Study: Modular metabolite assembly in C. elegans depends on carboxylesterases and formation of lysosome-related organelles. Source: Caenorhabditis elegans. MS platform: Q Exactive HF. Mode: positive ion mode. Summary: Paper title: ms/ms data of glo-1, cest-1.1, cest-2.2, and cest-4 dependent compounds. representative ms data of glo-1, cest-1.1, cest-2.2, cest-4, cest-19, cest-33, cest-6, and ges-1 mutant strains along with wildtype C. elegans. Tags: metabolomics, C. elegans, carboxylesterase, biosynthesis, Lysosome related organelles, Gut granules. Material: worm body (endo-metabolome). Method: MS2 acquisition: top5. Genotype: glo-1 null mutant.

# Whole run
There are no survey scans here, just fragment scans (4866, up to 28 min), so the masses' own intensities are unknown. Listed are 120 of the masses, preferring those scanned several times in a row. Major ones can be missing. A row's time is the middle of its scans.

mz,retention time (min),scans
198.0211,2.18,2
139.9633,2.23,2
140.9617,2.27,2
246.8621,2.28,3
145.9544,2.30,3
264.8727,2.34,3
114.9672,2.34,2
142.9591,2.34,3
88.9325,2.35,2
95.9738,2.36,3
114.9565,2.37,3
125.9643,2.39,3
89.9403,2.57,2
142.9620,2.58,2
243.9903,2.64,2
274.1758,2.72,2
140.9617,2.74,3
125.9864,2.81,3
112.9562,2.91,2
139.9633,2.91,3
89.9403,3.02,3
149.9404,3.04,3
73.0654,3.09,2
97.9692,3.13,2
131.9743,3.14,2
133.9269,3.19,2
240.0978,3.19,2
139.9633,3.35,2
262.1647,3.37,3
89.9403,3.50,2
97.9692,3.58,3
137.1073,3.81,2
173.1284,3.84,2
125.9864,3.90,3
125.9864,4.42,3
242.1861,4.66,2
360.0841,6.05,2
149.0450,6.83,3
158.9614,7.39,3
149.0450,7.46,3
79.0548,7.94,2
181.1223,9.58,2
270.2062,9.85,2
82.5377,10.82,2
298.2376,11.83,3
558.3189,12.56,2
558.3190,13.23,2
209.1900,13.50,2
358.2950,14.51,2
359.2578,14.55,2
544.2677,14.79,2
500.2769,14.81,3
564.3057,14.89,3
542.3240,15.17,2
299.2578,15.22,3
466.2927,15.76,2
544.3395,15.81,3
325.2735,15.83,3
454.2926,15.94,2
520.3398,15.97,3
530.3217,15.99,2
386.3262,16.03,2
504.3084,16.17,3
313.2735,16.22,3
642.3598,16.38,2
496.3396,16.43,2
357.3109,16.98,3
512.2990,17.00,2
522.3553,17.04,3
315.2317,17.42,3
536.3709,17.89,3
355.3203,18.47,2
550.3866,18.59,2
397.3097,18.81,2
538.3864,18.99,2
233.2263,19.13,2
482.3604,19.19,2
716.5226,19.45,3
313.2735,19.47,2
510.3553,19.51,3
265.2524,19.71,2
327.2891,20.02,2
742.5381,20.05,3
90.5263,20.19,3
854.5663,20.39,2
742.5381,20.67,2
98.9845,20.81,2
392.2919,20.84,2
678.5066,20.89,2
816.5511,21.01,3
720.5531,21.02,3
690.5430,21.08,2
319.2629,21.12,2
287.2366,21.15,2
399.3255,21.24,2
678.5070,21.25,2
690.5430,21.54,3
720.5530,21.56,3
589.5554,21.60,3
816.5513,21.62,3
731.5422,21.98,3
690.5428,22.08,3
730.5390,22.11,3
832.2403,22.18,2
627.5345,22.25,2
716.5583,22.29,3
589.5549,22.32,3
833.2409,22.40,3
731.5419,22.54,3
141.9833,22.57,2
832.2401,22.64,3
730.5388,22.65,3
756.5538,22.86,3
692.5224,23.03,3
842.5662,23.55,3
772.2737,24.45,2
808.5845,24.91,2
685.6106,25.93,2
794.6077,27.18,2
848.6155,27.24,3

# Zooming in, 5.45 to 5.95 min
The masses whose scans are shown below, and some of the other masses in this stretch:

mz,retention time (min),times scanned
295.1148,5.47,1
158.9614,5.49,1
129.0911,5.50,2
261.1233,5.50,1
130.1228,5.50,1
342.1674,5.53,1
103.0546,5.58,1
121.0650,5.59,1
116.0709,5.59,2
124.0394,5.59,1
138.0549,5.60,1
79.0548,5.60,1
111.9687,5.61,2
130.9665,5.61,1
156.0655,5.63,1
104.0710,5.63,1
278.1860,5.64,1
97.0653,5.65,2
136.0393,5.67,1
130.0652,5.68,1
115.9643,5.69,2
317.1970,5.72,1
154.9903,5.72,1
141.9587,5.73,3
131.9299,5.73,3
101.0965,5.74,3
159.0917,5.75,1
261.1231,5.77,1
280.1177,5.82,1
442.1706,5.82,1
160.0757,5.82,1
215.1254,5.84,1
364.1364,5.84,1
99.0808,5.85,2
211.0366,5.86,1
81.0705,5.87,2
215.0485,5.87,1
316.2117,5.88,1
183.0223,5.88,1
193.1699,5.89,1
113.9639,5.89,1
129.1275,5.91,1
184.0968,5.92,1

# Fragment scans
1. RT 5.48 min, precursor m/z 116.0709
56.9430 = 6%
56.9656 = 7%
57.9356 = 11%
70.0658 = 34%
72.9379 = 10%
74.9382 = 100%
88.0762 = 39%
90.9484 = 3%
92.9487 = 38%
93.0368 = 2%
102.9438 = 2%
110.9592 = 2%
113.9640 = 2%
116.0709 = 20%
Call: Assigned product ions: 88.0762 C4H10NO+, 70.0658 C4H8N+. The ion is C5H10NO2+. May be an in-source fragment. Much of the strong signal is not assigned to this ion.

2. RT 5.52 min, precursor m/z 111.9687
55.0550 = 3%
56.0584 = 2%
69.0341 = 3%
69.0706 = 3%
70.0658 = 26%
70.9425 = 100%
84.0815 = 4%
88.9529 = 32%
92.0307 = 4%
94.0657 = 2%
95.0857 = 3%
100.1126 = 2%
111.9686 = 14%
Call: Likely inorganic or metal-containing ion. Confidence 0.80.

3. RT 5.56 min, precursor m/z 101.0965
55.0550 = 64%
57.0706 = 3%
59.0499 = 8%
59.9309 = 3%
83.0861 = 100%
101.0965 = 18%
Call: Assigned ions: 83.0861 C6H11+, 59.0499 C3H7O+, 55.0550 C4H7+. Ion C6H13O+, likely [M+H]+ of C6H12O; structure open. Confidence 0.74.

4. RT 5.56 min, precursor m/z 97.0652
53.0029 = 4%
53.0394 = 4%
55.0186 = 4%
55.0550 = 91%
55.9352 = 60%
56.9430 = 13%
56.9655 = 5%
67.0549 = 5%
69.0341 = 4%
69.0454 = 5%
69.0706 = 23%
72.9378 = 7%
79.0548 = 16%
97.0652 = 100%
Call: Peaks explained: 79.0548 C6H7+, 69.0706 C5H9+, 55.0550 C4H7+. Best ion formula, uncertain: C6H9O+. Confidence 0.81.

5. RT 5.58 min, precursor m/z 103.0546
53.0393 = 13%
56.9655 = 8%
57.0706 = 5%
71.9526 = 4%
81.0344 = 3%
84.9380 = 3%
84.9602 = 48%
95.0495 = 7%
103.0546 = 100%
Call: The ion is C8H7+. A better scan would help confirm this.

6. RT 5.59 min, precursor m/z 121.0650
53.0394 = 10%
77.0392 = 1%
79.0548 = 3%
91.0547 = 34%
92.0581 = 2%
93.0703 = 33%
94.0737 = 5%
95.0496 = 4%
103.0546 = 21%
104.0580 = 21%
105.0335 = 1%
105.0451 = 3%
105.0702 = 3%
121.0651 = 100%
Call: Assigned product ions: 103.0546 C8H7+, 93.0703 C7H9+, 91.0547 C7H7+. The ion is C8H9O+. Confidence 0.99.

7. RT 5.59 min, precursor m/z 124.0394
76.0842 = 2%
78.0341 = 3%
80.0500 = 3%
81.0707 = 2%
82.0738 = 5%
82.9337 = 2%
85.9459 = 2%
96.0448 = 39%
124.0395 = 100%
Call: Assigned product ions: 96.0448 C5H6NO+, 80.0500 C5H6N+, 78.0341 C5H4N+. The ion is C6H6NO2+. May be an in-source fragment. Confidence 1.00.

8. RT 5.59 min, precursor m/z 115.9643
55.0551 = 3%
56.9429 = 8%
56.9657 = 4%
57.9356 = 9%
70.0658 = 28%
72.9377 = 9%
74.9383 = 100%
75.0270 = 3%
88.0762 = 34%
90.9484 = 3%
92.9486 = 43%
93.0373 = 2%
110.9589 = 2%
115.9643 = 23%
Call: Reads as nickel adduct ion (NiC2H4NO+). Confidence 0.82.

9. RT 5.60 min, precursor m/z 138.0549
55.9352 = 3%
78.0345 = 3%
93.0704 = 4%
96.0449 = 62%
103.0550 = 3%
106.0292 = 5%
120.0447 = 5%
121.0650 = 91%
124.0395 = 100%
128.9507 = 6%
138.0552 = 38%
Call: Peaks explained: 124.0395 C6H6NO2+, 120.0447 C7H6NO+, 106.0292 C6H4NO+, 96.0449 C5H6NO+. The ion is C7H8NO2+. Confidence 1.00. Likely class: Pyridines and derivatives.

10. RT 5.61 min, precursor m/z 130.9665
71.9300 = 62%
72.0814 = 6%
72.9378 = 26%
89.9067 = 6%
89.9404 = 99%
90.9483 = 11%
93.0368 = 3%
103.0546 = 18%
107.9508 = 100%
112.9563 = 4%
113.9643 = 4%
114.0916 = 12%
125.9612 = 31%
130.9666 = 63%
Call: Likely inorganic or metal-containing ion. Confidence 0.80.

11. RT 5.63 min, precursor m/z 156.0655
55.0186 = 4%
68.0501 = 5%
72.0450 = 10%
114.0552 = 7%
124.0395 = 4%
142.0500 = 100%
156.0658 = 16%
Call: Assigned ions: 142.0500 C6H8NO3+, 114.0552 C5H8NO2+, 72.0450 C3H6NO+, 68.0501 C4H6N+. The ion is C7H10NO3+. Confidence 1.00.

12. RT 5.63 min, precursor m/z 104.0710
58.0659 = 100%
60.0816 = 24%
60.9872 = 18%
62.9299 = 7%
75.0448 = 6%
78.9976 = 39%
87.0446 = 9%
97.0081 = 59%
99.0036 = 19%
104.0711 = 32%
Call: Fragment formulas: 87.0446 C4H7O2+, 75.0448 C3H7O2+, 60.0816 C3H10N+, 58.0659 C3H8N+. Ion C4H10NO2+, likely [M+H]+ of C4H9NO2; structure open.

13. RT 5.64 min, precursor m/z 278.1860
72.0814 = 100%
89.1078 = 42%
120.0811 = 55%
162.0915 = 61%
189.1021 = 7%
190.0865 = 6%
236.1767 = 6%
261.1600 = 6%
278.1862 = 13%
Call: Assigned product ions: 162.0915 C10H12NO+, 120.0811 C8H10N+, 72.0814 C4H10N+. [M+H]+ of C15H23N3O2; best candidate, uncertain: 2-acetamido-N-(4-aminobutyl)-3-phenylpropanamide, CC(=O)NC(Cc1ccccc1)C(=O)NCCCCN. Confidence 0.58. Likely class: Carboxylic acids and derivatives.
Structure candidates for C15H23N3O2 [M+H]+, most likely first: 2-acetamido-N-(4-aminobutyl)-3-phenylpropanamide, CC(=O)NC(Cc1ccccc1)C(=O)NCCCCN, p=0.58; not listed, p=0.42

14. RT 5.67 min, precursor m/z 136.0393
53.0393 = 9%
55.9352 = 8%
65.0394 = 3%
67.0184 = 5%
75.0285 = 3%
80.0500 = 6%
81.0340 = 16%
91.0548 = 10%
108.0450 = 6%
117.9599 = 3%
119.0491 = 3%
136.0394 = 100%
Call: Fragments: 108.0450 C6H6NO+, 81.0340 C5H5O+, 80.0500 C5H6N+, 67.0184 C4H3O+, 65.0394 C5H5+, 53.0393 C4H5+. The ion is C7H6NO2+. Confidence 1.00.
Structure candidates, most likely first: 4-aminosalicylic acid, Nc1ccc(C(=O)O)c(O)c1 as [M+H-H2O]+, p=0.06; 2-amino-4-hydroxybenzoic acid, Nc1cc(O)ccc1C(=O)O as [M+H-H2O]+, p=0.05; 5-(isocyanomethylidene)-4-methylfuran-2-one, [C-]#[N+]C=C1OC(=O)C=C1C as [M+H]+, p=0.04; not listed, p=0.85

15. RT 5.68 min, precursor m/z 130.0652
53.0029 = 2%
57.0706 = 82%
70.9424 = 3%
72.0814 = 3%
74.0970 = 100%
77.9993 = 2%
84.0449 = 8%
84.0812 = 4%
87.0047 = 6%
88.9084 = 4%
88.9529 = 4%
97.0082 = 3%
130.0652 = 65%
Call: Best ion formula, uncertain: C9H8N+. May be an in-source fragment.

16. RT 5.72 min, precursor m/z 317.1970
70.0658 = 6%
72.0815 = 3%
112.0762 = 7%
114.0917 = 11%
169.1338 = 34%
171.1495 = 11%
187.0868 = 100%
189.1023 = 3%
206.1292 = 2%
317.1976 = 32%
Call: Fragments: 187.0868 C11H11N2O+, 169.1338 C9H17N2O+. Best ion formula, uncertain: C17H25N4O2+. Confidence 0.51.

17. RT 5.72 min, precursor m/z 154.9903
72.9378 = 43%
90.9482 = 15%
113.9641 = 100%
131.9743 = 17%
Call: Likely inorganic or metal-containing ion. Confidence 0.80.

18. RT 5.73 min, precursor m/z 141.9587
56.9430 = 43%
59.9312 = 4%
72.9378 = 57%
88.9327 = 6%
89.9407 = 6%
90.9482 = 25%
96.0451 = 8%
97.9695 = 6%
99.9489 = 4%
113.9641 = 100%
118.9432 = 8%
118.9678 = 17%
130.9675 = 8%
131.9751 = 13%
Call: Likely inorganic or metal-containing ion. Confidence 0.80.

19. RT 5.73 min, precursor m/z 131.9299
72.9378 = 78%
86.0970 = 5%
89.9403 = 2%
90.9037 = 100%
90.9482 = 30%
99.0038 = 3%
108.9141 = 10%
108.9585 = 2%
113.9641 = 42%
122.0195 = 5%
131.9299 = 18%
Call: Likely inorganic or metal-containing ion. Confidence 0.80.

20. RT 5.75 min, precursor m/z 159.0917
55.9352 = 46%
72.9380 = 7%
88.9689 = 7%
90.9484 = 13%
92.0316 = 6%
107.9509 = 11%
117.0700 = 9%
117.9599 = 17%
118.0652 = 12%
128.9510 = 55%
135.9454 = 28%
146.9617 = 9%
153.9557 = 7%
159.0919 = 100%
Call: Likely inorganic or metal-containing ion. Confidence 0.80.

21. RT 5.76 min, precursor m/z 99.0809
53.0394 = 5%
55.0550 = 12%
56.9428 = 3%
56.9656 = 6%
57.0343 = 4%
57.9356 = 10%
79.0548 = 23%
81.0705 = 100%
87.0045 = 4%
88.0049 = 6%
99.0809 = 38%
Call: Ion C6H11O+, likely [M+H]+ of C6H10O; structure open. Confidence 0.79.
Structure candidates for C6H10O [M+H]+, most likely first: Cyclohexanone, O=C1CCCCC1, p=0.10; not listed, p=0.90

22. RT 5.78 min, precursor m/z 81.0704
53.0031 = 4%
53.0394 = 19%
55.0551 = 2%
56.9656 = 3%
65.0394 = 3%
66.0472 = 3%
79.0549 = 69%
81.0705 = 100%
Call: Neutral losses: C2H4 to 53.0394. Low-mass fragments fit 79.0549 C6H7+.

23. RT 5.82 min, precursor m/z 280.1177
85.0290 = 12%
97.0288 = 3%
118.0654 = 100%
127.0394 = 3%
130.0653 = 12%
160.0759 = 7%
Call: Assigned product ions: 160.0759 C10H10NO+, 130.0653 C9H8N+, 118.0654 C8H8N+, 85.0290 C4H5O2+. [M+H]+ of C14H17NO5; best candidate, uncertain: iglu#1, OCC1OC(n2ccc3ccccc32)C(O)C(O)C1O. Confidence 0.53.
Structure candidates for C14H17NO5 [M+H]+, most likely first: iglu#1, OCC1OC(n2ccc3ccccc32)C(O)C(O)C1O, p=0.53; not listed, p=0.47

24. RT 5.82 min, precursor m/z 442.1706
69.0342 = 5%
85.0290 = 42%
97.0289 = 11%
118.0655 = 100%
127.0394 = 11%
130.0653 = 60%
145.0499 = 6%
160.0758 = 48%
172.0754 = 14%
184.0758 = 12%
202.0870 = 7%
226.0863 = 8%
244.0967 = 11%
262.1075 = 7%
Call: Peaks explained: 160.0758 C10H10NO+, 130.0653 C9H8N+, 118.0655 C8H8N+, 85.0290 C4H5O2+. Ion C20H28NO10+, likely [M+H]+ of C20H27NO10; structure open. Confidence 0.99.

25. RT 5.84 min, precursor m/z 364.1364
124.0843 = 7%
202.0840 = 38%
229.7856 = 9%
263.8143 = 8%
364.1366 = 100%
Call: Ion C16H23NNaO7+, likely [M+Na]+ of C16H23NO7; structure open. Confidence 0.86. Likely class: Carboxylic acids and derivatives. Another ion of the same compound would help confirm this.

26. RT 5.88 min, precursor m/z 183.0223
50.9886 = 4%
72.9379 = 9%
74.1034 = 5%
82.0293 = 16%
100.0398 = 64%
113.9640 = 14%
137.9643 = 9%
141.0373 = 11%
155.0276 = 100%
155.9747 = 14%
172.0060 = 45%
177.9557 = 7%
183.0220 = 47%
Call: The ion is C7H7N2O2S+. May be an in-source fragment.

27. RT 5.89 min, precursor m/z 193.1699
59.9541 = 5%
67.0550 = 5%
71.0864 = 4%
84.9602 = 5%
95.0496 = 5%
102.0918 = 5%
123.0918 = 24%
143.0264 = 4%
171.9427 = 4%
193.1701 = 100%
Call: Peaks explained: 123.0918 C7H11N2+, 67.0550 C5H7+. Ion C12H21N2+, likely [M+H]+ of C12H20N2; structure open. Confidence 0.84.

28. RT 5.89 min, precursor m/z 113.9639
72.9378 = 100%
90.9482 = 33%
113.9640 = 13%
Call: Likely inorganic or metal-containing ion. Confidence 0.65.

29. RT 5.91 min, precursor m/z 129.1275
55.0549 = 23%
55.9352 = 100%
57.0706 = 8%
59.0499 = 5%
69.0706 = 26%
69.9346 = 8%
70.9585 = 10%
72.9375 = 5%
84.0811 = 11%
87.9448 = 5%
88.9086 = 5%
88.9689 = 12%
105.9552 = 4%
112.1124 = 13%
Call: Low-mass fragments fit 84.0811 C5H10N+, 69.0706 C5H9+, 59.0499 C3H7O+, 57.0706 C4H9+, 55.0549 C4H7+.

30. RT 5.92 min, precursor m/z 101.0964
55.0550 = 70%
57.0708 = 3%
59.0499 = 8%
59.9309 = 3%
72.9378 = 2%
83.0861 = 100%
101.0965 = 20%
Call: Peaks explained: 83.0861 C6H11+, 59.0499 C3H7O+, 55.0550 C4H7+. Ion C6H13O+, likely [M+H]+ of C6H12O; structure open. Confidence 0.74.

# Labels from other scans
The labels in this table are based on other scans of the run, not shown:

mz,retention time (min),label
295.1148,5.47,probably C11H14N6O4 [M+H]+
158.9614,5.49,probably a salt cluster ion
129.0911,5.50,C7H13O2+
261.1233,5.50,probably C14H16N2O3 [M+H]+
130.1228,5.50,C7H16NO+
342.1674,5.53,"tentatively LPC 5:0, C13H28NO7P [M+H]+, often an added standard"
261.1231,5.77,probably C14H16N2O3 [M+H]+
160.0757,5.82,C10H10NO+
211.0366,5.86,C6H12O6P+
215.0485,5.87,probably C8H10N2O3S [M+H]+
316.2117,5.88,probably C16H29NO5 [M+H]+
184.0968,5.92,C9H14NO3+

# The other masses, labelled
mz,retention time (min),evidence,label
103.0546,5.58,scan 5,probably C8H7+
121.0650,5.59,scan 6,C8H9O+
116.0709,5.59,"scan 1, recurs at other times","probably C5H10NO2+ (the spectrum may be mixed) (perhaps background, or a peak's tail)"
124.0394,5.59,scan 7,C6H6NO2+
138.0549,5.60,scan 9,C7H8NO2+
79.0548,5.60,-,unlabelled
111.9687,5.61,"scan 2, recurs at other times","probably an inorganic or metal-containing ion (perhaps background, or a peak's tail)"
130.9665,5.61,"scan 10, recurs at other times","probably an inorganic or metal-containing ion (perhaps background, or a peak's tail)"
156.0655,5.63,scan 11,C7H10NO3+
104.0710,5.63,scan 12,probably C4H9NO2 [M+H]+
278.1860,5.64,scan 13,"tentatively 2-acetamido-N-(4-aminobutyl)-3-phenylpropanamide, C15H23N3O2 [M+H]+"
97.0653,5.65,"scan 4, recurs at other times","tentatively C6H9O+ (perhaps background, or a peak's tail)"
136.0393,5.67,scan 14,C7H6NO2+
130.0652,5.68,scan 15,tentatively C9H8N+
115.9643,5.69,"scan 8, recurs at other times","probably a nickel adduct ion (perhaps background, or a peak's tail)"
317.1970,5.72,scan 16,tentatively C17H25N4O2+
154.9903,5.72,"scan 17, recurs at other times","probably an inorganic or metal-containing ion (perhaps background, or a peak's tail)"
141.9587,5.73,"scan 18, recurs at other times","probably an inorganic or metal-containing ion (perhaps background, or a peak's tail)"
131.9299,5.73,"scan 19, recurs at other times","probably an inorganic or metal-containing ion (perhaps background, or a peak's tail)"
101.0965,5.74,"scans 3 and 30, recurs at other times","probably C6H12O [M+H]+ (perhaps background, or a peak's tail)"
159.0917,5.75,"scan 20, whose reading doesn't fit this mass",unlabelled
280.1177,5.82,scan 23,"tentatively iglu#1, C14H17NO5 [M+H]+"
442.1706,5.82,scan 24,probably C20H27NO10 [M+H]+
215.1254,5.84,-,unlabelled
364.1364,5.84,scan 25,probably C16H23NO7 [M+Na]+
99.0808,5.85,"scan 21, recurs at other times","probably C6H10O [M+H]+ (perhaps background, or a peak's tail)"
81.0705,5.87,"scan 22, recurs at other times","unlabelled (perhaps background, or a peak's tail)"
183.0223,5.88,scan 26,probably C7H7N2O2S+
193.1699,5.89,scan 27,probably C12H20N2 [M+H]+
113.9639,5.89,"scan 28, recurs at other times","probably an inorganic or metal-containing ion (perhaps background, or a peak's tail)"
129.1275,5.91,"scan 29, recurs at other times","unlabelled (perhaps background, or a peak's tail)"